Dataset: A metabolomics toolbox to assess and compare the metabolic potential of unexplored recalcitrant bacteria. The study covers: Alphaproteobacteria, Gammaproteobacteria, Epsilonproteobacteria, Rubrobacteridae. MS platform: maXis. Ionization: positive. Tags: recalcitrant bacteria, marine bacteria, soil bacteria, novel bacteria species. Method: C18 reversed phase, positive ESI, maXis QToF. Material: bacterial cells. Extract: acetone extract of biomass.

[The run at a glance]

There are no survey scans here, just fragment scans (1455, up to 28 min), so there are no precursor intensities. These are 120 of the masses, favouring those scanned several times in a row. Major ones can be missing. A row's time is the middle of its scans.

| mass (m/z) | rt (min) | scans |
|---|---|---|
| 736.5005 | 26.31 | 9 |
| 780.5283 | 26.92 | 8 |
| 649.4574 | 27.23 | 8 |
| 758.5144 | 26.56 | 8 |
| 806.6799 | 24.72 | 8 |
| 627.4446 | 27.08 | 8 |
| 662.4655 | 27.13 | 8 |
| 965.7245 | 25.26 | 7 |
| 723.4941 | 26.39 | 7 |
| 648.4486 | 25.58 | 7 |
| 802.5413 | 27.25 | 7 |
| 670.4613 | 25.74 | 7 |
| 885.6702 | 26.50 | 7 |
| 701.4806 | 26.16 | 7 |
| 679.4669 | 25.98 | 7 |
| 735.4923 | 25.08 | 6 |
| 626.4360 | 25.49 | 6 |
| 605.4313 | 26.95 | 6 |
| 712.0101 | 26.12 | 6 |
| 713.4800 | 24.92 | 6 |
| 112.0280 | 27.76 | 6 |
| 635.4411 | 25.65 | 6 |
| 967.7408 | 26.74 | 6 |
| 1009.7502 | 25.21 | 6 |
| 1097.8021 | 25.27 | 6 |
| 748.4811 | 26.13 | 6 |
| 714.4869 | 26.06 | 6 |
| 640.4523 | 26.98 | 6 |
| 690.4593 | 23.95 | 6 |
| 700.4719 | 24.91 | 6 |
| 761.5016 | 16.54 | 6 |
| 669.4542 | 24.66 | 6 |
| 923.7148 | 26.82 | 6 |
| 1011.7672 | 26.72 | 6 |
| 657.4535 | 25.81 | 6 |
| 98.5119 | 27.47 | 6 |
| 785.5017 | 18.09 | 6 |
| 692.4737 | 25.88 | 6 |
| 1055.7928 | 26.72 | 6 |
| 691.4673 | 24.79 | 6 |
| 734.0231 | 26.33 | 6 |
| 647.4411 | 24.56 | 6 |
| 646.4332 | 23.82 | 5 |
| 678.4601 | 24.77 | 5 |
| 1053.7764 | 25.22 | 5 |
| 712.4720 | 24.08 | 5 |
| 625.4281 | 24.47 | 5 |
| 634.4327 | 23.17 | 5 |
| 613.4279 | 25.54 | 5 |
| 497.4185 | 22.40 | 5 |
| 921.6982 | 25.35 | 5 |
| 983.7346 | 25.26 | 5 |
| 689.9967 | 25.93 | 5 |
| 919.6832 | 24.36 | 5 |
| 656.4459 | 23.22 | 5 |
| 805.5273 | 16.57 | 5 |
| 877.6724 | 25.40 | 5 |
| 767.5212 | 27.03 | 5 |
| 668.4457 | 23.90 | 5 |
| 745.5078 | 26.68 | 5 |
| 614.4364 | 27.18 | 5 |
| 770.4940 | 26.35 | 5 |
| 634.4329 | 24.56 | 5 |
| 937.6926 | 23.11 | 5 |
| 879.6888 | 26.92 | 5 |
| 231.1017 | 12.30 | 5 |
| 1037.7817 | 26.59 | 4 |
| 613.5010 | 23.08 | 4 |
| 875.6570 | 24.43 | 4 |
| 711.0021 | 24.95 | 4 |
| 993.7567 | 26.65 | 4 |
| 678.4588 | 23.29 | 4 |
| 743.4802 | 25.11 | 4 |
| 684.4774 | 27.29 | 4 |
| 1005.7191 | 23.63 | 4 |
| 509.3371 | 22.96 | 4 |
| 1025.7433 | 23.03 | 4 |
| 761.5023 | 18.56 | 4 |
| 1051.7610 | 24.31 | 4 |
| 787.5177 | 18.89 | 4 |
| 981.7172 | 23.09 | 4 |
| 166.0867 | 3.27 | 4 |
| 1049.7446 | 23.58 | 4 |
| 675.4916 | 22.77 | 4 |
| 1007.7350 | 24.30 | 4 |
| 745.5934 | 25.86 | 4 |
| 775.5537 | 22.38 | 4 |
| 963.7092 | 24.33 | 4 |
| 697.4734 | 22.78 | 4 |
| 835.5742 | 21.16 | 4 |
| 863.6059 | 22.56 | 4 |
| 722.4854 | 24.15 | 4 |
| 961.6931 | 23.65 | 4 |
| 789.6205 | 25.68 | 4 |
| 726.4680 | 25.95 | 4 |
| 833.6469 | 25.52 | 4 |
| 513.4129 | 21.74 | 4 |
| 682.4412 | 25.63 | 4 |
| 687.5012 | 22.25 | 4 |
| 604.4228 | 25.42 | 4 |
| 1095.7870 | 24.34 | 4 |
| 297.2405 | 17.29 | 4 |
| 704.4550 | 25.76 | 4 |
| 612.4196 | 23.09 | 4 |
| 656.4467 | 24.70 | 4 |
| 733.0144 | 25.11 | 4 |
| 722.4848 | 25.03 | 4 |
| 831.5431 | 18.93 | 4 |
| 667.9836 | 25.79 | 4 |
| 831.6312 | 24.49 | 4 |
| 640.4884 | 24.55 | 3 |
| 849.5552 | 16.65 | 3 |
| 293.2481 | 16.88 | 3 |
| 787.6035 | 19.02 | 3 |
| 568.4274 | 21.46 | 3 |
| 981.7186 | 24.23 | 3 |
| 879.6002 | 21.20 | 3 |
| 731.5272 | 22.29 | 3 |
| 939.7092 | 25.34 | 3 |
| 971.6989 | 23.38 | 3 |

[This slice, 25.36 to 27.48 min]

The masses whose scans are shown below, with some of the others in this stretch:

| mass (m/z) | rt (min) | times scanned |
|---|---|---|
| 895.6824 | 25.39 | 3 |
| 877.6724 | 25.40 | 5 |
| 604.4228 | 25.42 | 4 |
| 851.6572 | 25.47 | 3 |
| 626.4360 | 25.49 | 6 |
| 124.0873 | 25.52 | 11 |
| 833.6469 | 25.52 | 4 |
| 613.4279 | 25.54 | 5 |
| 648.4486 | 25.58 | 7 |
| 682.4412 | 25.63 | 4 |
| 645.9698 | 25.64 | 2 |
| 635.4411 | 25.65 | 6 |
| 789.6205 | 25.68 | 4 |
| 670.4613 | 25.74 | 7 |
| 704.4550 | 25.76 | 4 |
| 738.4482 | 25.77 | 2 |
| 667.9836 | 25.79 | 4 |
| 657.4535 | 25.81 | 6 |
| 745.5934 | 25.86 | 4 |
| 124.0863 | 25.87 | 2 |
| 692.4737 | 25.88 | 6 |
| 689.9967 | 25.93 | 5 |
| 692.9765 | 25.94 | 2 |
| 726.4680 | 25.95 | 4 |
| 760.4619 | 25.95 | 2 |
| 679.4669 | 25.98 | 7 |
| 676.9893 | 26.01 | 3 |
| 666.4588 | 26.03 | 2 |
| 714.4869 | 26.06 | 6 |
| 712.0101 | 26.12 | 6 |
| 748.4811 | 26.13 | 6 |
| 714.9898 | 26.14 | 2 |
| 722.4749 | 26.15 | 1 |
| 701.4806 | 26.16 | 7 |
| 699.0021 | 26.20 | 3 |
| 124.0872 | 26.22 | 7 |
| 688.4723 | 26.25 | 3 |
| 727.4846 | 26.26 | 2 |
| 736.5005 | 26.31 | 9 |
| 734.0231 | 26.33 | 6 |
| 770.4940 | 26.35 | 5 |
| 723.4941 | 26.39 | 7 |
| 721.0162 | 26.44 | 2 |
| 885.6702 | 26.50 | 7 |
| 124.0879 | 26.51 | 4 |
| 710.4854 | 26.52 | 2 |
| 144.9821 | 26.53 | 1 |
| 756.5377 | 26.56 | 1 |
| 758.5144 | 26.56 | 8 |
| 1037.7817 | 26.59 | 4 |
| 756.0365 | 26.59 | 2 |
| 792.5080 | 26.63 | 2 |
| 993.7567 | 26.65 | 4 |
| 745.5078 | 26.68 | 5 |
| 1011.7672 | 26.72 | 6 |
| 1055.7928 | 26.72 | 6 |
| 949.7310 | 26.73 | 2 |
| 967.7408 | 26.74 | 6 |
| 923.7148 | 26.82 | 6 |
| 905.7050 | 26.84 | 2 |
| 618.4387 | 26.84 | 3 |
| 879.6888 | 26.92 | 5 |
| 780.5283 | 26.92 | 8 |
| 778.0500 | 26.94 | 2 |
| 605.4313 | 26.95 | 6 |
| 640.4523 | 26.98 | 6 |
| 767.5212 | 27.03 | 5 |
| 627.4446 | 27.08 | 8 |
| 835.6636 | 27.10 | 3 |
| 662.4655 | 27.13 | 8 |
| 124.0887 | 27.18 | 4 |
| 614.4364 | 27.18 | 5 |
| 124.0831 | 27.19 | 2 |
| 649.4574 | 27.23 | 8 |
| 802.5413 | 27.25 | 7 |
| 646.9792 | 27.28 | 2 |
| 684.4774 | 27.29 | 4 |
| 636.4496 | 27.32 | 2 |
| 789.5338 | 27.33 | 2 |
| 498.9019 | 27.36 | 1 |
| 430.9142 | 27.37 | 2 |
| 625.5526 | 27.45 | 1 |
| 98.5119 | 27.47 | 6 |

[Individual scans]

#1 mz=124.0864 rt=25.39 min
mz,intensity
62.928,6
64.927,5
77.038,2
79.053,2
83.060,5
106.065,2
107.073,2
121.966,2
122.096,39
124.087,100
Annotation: Ion formula probably C6H10N3+.

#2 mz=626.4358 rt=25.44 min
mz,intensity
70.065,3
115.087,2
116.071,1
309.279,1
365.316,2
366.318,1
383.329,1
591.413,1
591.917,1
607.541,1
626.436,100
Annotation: Small ions: 116.071 C5H10NO2+, 115.087 C5H11N2O+, 70.065 C4H8N+. Commonly read as 70.065 (proline immonium), though other structures fit. No formula scored well. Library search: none.

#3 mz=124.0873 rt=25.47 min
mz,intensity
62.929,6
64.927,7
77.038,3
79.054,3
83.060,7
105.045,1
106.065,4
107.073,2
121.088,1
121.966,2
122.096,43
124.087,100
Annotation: Ion formula probably C6H10N3+.

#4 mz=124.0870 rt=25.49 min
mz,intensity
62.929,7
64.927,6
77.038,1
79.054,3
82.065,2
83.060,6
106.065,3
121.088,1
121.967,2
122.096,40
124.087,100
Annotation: Ion formula probably C6H10N3+. The call may need more than this one scan.

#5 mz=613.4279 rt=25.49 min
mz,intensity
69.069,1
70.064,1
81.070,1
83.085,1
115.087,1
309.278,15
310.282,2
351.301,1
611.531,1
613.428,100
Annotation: Likely formula C32H62O9 ([M+Na]+, ion C32H62NaO9+). This scan alone may not settle the call. Confidence 0.73.
Possible structures for C32H62O9 [M+Na]+ (probability): CCCCCCCCC=CCCCCCCCC(=O)OCCOCCOCCOCCOCCOCCOCCO (in silico): 0.15; other: 0.85
Assigned peaks: m/z 613.428 C32H62NaO9+ precursor; m/z 83.085 C6H11+; m/z 81.070 C6H9+; m/z 69.069 C5H9+

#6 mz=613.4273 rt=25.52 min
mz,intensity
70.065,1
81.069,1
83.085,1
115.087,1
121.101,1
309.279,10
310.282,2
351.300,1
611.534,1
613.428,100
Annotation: Likely formula C32H62O9 ([M+Na]+, ion C32H62NaO9+). This scan alone may not settle the call. Confidence 0.73.
Possible structures for C32H62O9 [M+Na]+ (probability): CCCCCCCCC=CCCCCCCCC(=O)OCCOCCOCCOCCOCCOCCOCCO (in silico): 0.15; other: 0.85
Assigned peaks: m/z 613.428 C32H62NaO9+ precursor; m/z 121.101 C9H13+; m/z 83.085 C6H11+

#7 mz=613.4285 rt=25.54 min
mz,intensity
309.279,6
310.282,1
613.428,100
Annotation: Likely formula C32H62O9 ([M+Na]+, ion C32H62NaO9+). Confidence 0.78.
Possible structures for C32H62O9 [M+Na]+ (probability): CCCCCCCCC=CCCCCCCCC(=O)OCCOCCOCCOCCOCCOCCOCCO (in silico): 0.20; other: 0.80

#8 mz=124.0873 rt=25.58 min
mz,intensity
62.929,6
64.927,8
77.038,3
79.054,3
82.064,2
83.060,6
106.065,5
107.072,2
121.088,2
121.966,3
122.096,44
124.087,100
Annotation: Ion formula probably C6H10N3+.

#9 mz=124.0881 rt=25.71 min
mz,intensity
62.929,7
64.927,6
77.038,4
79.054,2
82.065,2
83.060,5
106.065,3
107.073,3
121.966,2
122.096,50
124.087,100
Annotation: Ion formula probably C6H10N3+.

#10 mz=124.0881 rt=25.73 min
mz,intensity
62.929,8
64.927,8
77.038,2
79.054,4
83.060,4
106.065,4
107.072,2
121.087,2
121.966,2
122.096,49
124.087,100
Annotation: Ion formula probably C6H10N3+.

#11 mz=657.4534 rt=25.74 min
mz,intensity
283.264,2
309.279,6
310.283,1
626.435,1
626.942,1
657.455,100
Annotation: Tentatively CCCCCCCCC=CCCCCCCCC(=O)OCCOCCOCCOCCOCCOCCOCCOCCO or a related isomer (C34H66O10, [M+Na]+). Confidence 0.70.
Assigned peaks: m/z 657.455 C34H66NaO10+ precursor; m/z 283.264 C18H35O2+

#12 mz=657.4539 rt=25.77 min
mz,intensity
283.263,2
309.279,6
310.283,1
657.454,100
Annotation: Likely CCCCCCCCC=CCCCCCCCC(=O)OCCOCCOCCOCCOCCOCCOCCOCCO or a close isomer (C34H66O10, [M+Na]+). Confidence 0.71.
Assigned peaks: m/z 657.454 C34H66NaO10+ precursor; m/z 283.263 C18H35O2+

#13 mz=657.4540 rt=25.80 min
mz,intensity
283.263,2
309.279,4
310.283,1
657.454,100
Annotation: Likely CCCCCCCCC=CCCCCCCCC(=O)OCCOCCOCCOCCOCCOCCOCCOCCO or a close isomer (C34H66O10, [M+Na]+). Confidence 0.71.
Assigned peaks: m/z 657.454 C34H66NaO10+ precursor; m/z 283.263 C18H35O2+

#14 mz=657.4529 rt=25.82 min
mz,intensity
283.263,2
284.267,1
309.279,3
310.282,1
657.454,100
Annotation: Likely CCCCCCCCC=CCCCCCCCC(=O)OCCOCCOCCOCCOCCOCCOCCOCCO or a close isomer (C34H66O10, [M+Na]+). Confidence 0.71.
Assigned peaks: m/z 657.454 C34H66NaO10+ precursor; m/z 283.263 C18H35O2+

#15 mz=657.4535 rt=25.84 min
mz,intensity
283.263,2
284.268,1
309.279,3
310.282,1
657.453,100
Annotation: Likely CCCCCCCCC=CCCCCCCCC(=O)OCCOCCOCCOCCOCCOCCOCCOCCO or a close isomer (C34H66O10, [M+Na]+). Confidence 0.71.
Assigned peaks: m/z 657.453 C34H66NaO10+ precursor; m/z 283.263 C18H35O2+

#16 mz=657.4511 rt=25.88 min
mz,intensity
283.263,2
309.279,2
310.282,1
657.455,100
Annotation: Likely CCCCCCCCC=CCCCCCCCC(=O)OCCOCCOCCOCCOCCOCCOCCOCCO or a close isomer (C34H66O10, [M+Na]+). Confidence 0.71.
Assigned peaks: m/z 657.455 C34H66NaO10+ precursor; m/z 283.263 C18H35O2+

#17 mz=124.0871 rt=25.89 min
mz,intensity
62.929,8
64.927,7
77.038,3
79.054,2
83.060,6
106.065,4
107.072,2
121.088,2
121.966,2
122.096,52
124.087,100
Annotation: Ion formula probably C6H10N3+.

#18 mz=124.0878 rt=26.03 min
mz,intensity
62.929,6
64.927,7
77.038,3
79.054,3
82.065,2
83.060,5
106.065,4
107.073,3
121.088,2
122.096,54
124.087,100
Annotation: Ion formula probably C6H10N3+.

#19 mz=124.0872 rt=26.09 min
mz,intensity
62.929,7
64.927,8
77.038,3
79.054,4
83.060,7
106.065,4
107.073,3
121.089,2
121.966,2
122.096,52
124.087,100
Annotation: Ion formula probably C6H10N3+.

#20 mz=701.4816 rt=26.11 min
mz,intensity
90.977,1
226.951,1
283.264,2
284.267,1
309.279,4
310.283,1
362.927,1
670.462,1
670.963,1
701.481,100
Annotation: Tentatively CCCCCCCCC=CCCCCCCCC(=O)OCCOCCOCCOCCOCCOCCOCCOCCOCCO or a related isomer (C36H70O11, [M+Na]+). Confidence 0.50.
Assigned peaks: m/z 701.481 C36H70NaO11+ precursor; m/z 283.264 C18H35O2+

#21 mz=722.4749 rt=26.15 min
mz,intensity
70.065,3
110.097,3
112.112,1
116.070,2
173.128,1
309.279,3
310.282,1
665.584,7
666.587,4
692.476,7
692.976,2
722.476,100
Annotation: Small ions: 116.070 C5H10NO2+, 112.112 C7H14N+, 70.065 C4H8N+. Commonly read as 70.065 (proline immonium), though other structures fit. No formula scored well. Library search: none.

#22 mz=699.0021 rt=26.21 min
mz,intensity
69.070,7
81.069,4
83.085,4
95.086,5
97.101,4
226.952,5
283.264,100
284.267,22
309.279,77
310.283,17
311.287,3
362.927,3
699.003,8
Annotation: Small ions: 95.086 C7H11+, 69.070 C5H9+. No formula scored well. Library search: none.

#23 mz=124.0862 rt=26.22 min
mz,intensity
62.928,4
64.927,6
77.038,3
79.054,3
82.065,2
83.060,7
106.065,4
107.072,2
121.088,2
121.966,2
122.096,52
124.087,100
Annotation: Ion formula probably C6H10N3+.

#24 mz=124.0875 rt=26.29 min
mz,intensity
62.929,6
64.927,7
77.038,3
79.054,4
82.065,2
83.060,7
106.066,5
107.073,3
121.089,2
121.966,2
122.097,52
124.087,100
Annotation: Ion formula probably C6H10N3+.

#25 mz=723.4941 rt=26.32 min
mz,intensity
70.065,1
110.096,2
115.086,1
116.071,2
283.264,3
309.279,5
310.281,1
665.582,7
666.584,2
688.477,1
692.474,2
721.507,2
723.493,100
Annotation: Small ions: 116.071 C5H10NO2+, 115.086 C5H11N2O+, 70.065 C4H8N+. Commonly read as 70.065 (proline immonium), though other structures fit. No formula scored well. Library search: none.

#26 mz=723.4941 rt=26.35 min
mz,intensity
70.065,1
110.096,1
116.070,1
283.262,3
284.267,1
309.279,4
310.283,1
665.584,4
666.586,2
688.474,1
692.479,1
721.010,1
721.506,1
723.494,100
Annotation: Small ions: 116.070 C5H10NO2+, 70.065 C4H8N+. Commonly read as 70.065 (proline immonium), though other structures fit. No formula scored well. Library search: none.

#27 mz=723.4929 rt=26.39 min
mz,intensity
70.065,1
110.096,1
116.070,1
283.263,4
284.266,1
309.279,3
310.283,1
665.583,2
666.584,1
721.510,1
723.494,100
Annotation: Small ions: 116.070 C5H10NO2+, 70.065 C4H8N+. Commonly read as 70.065 (proline immonium), though other structures fit. No formula scored well. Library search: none.

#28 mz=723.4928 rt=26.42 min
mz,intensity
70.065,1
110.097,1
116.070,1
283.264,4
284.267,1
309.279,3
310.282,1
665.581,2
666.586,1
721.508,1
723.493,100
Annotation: Small ions: 116.070 C5H10NO2+, 70.065 C4H8N+. Commonly read as 70.065 (proline immonium), though other structures fit. No formula scored well. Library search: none.

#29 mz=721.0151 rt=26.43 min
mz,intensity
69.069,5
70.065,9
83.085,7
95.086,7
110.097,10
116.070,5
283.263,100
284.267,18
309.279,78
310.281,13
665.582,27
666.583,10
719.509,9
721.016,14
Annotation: Small ions: 116.070 C5H10NO2+, 83.085 C6H11+, 70.065 C4H8N+, 69.069 C5H9+. No formula scored well. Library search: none.

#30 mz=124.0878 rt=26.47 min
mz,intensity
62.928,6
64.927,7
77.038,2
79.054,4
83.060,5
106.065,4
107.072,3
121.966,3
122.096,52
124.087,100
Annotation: Ion formula probably C6H10N3+.

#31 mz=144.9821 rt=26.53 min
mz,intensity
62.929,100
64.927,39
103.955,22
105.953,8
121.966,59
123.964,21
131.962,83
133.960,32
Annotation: Likely inorganic or metal-containing ion. Confidence 0.80.

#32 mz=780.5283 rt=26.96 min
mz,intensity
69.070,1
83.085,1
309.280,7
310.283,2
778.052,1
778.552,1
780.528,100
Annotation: Small ions: 83.085 C6H11+, 69.070 C5H9+. No formula scored well. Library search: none.

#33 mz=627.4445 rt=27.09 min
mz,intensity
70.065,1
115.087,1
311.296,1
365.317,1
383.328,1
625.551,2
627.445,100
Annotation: Small ions: 115.087 C5H11N2O+, 70.065 C4H8N+. Commonly read as 70.065 (proline immonium), though other structures fit. No formula scored well. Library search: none.

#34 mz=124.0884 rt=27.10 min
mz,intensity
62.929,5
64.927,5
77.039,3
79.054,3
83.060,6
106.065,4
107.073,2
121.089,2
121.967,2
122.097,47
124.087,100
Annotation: Ion formula probably C6H10N3+.

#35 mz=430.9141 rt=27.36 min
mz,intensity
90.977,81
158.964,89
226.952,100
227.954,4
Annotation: Likely salt cluster ion. Confidence 0.80.

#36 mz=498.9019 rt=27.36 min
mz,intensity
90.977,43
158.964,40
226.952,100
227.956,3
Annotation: Likely salt cluster ion. Confidence 0.80.

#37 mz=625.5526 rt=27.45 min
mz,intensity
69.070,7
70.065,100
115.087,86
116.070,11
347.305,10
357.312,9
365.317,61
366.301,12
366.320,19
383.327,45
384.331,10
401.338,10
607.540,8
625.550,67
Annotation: Likely formula C37H72N2O5 ([M+H]+, ion C37H73N2O5+). Confidence 0.93. Class: Carboxylic acids and derivatives.
Possible structures for C37H72N2O5 [M+H]+ (probability): Ornithine-containing lipid, CC(C)CCCCCCCCCCCC(=O)OC(CCCCCCCCCCCC(C)C)CC(=O)NC(CCCN)C(=O)O: 0.13; other: 0.87
Assigned peaks: m/z 625.550 C37H73N2O5+ precursor; m/z 607.540 C37H71N2O4+ (loss of H2O); m/z 401.338 C22H45N2O4+; m/z 383.327 C22H43N2O3+; m/z 366.301 C22H40NO3+; m/z 365.317 C22H41N2O2+; m/z 357.312 C20H41N2O3+; m/z 116.070 C5H10NO2+; m/z 115.087 C5H11N2O+; m/z 70.065 C4H8N+; m/z 69.070 C5H9+

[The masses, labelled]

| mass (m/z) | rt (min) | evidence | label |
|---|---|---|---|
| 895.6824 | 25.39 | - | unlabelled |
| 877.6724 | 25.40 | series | probably an ethoxylated polymer, one of a series 44.026 Da apart in neutral mass |
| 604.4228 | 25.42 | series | probably an ethoxylated polymer, one of a series 44.026 Da apart in neutral mass |
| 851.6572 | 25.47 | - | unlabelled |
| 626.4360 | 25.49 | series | probably an ethoxylated polymer, one of a series 44.026 Da apart in neutral mass |
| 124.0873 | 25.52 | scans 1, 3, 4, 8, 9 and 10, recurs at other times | tentatively C6H10N3+ (perhaps background, or a peak's tail) |
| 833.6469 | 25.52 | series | probably an ethoxylated polymer, one of a series 44.026 Da apart in neutral mass |
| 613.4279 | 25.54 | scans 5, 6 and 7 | probably C32H62O9 [M+Na]+, in a PEG-type series, so probably a contaminant |
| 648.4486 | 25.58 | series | probably an ethoxylated polymer, one of a series 44.026 Da apart in neutral mass |
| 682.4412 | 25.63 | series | probably an ethoxylated polymer, one of a series 44.026 Da apart in neutral mass |
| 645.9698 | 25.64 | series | probably an ethoxylated polymer, one of a series 44.026 Da apart in neutral mass |
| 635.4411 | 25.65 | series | probably an ethoxylated polymer, one of a series 44.026 Da apart in neutral mass |
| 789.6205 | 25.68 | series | probably an ethoxylated polymer, one of a series 44.026 Da apart in neutral mass |
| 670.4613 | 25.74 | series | probably an ethoxylated polymer, one of a series 44.026 Da apart in neutral mass |
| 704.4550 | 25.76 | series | probably an ethoxylated polymer, one of a series 44.026 Da apart in neutral mass |
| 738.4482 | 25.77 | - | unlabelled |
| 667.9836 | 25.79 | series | probably an ethoxylated polymer, one of a series 44.026 Da apart in neutral mass |
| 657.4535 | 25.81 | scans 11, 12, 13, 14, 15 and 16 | likely CCCCCCCCC=CCCCCCCCC(=O)OCCOCCOCCOCCOCCOCCOCCOCCO or an isomer, C34H66O10 [M+Na]+, usually a lab contaminant |
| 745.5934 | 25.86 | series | probably an ethoxylated polymer, one of a series 44.026 Da apart in neutral mass |
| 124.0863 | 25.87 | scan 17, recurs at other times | tentatively C6H10N3+ (perhaps background, or a peak's tail) |
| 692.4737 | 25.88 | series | probably an ethoxylated polymer, one of a series 44.026 Da apart in neutral mass |
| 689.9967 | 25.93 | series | probably an ethoxylated polymer, one of a series 44.026 Da apart in neutral mass |
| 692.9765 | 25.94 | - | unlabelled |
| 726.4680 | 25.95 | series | probably an ethoxylated polymer, one of a series 44.026 Da apart in neutral mass |
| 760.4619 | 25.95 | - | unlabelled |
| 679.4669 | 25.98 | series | probably an ethoxylated polymer, one of a series 44.026 Da apart in neutral mass |
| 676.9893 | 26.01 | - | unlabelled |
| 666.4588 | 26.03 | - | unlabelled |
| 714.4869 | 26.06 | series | probably an ethoxylated polymer, one of a series 44.026 Da apart in neutral mass |
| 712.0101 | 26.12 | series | probably an ethoxylated polymer, one of a series 44.026 Da apart in neutral mass |
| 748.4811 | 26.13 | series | probably an ethoxylated polymer, one of a series 44.026 Da apart in neutral mass |
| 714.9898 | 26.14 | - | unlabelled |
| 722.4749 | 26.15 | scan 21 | unlabelled |
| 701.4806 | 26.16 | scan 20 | tentatively CCCCCCCCC=CCCCCCCCC(=O)OCCOCCOCCOCCOCCOCCOCCOCCOCCO or an isomer, C36H70O11 [M+Na]+, usually a lab contaminant |
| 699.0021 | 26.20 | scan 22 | unlabelled |
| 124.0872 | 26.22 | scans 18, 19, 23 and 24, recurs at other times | tentatively C6H10N3+ (perhaps background, or a peak's tail) |
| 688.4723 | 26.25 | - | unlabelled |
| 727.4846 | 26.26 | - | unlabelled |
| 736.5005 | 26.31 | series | probably an ethoxylated polymer, one of a series 44.026 Da apart in neutral mass |
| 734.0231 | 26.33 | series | probably an ethoxylated polymer, one of a series 44.026 Da apart in neutral mass |
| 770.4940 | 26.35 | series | probably an ethoxylated polymer, one of a series 44.026 Da apart in neutral mass |
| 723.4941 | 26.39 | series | probably an ethoxylated polymer, one of a series 44.026 Da apart in neutral mass |
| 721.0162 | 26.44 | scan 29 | unlabelled |
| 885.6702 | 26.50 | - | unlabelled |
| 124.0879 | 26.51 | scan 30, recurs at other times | tentatively C6H10N3+ (perhaps background, or a peak's tail) |
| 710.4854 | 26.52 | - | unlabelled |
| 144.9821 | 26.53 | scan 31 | probably an inorganic or metal-containing ion |
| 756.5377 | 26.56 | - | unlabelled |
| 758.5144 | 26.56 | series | probably an ethoxylated polymer, one of a series 44.026 Da apart in neutral mass |
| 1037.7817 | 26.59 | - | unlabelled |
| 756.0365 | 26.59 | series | probably an ethoxylated polymer, one of a series 44.026 Da apart in neutral mass |
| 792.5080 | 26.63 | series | probably an ethoxylated polymer, one of a series 44.026 Da apart in neutral mass |
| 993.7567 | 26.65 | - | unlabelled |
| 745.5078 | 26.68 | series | probably an ethoxylated polymer, one of a series 44.026 Da apart in neutral mass |
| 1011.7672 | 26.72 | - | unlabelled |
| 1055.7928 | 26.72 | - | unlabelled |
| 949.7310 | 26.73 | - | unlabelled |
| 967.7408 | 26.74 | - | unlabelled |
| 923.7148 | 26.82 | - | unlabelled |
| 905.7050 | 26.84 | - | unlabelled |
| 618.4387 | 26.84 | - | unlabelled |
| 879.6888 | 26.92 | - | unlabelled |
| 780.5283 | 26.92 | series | probably an ethoxylated polymer, one of a series 44.026 Da apart in neutral mass |
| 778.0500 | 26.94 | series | probably an ethoxylated polymer, one of a series 44.026 Da apart in neutral mass |
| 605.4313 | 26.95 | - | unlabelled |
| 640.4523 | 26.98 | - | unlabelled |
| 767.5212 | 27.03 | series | probably an ethoxylated polymer, one of a series 44.026 Da apart in neutral mass |
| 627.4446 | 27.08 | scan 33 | unlabelled |
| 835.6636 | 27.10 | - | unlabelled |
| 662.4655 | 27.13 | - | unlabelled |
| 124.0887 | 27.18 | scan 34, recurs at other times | tentatively C6H10N3+ (perhaps background, or a peak's tail) |
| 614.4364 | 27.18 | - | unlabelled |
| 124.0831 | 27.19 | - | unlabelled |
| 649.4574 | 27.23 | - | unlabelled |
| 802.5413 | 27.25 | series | probably an ethoxylated polymer, one of a series 44.026 Da apart in neutral mass |
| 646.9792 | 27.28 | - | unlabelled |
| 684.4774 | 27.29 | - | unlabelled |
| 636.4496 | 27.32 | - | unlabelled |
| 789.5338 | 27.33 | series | probably an ethoxylated polymer, one of a series 44.026 Da apart in neutral mass |
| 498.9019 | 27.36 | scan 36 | probably a salt cluster ion |
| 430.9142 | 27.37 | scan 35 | probably a salt cluster ion |
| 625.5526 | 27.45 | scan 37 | probably C37H72N2O5 [M+H]+ |
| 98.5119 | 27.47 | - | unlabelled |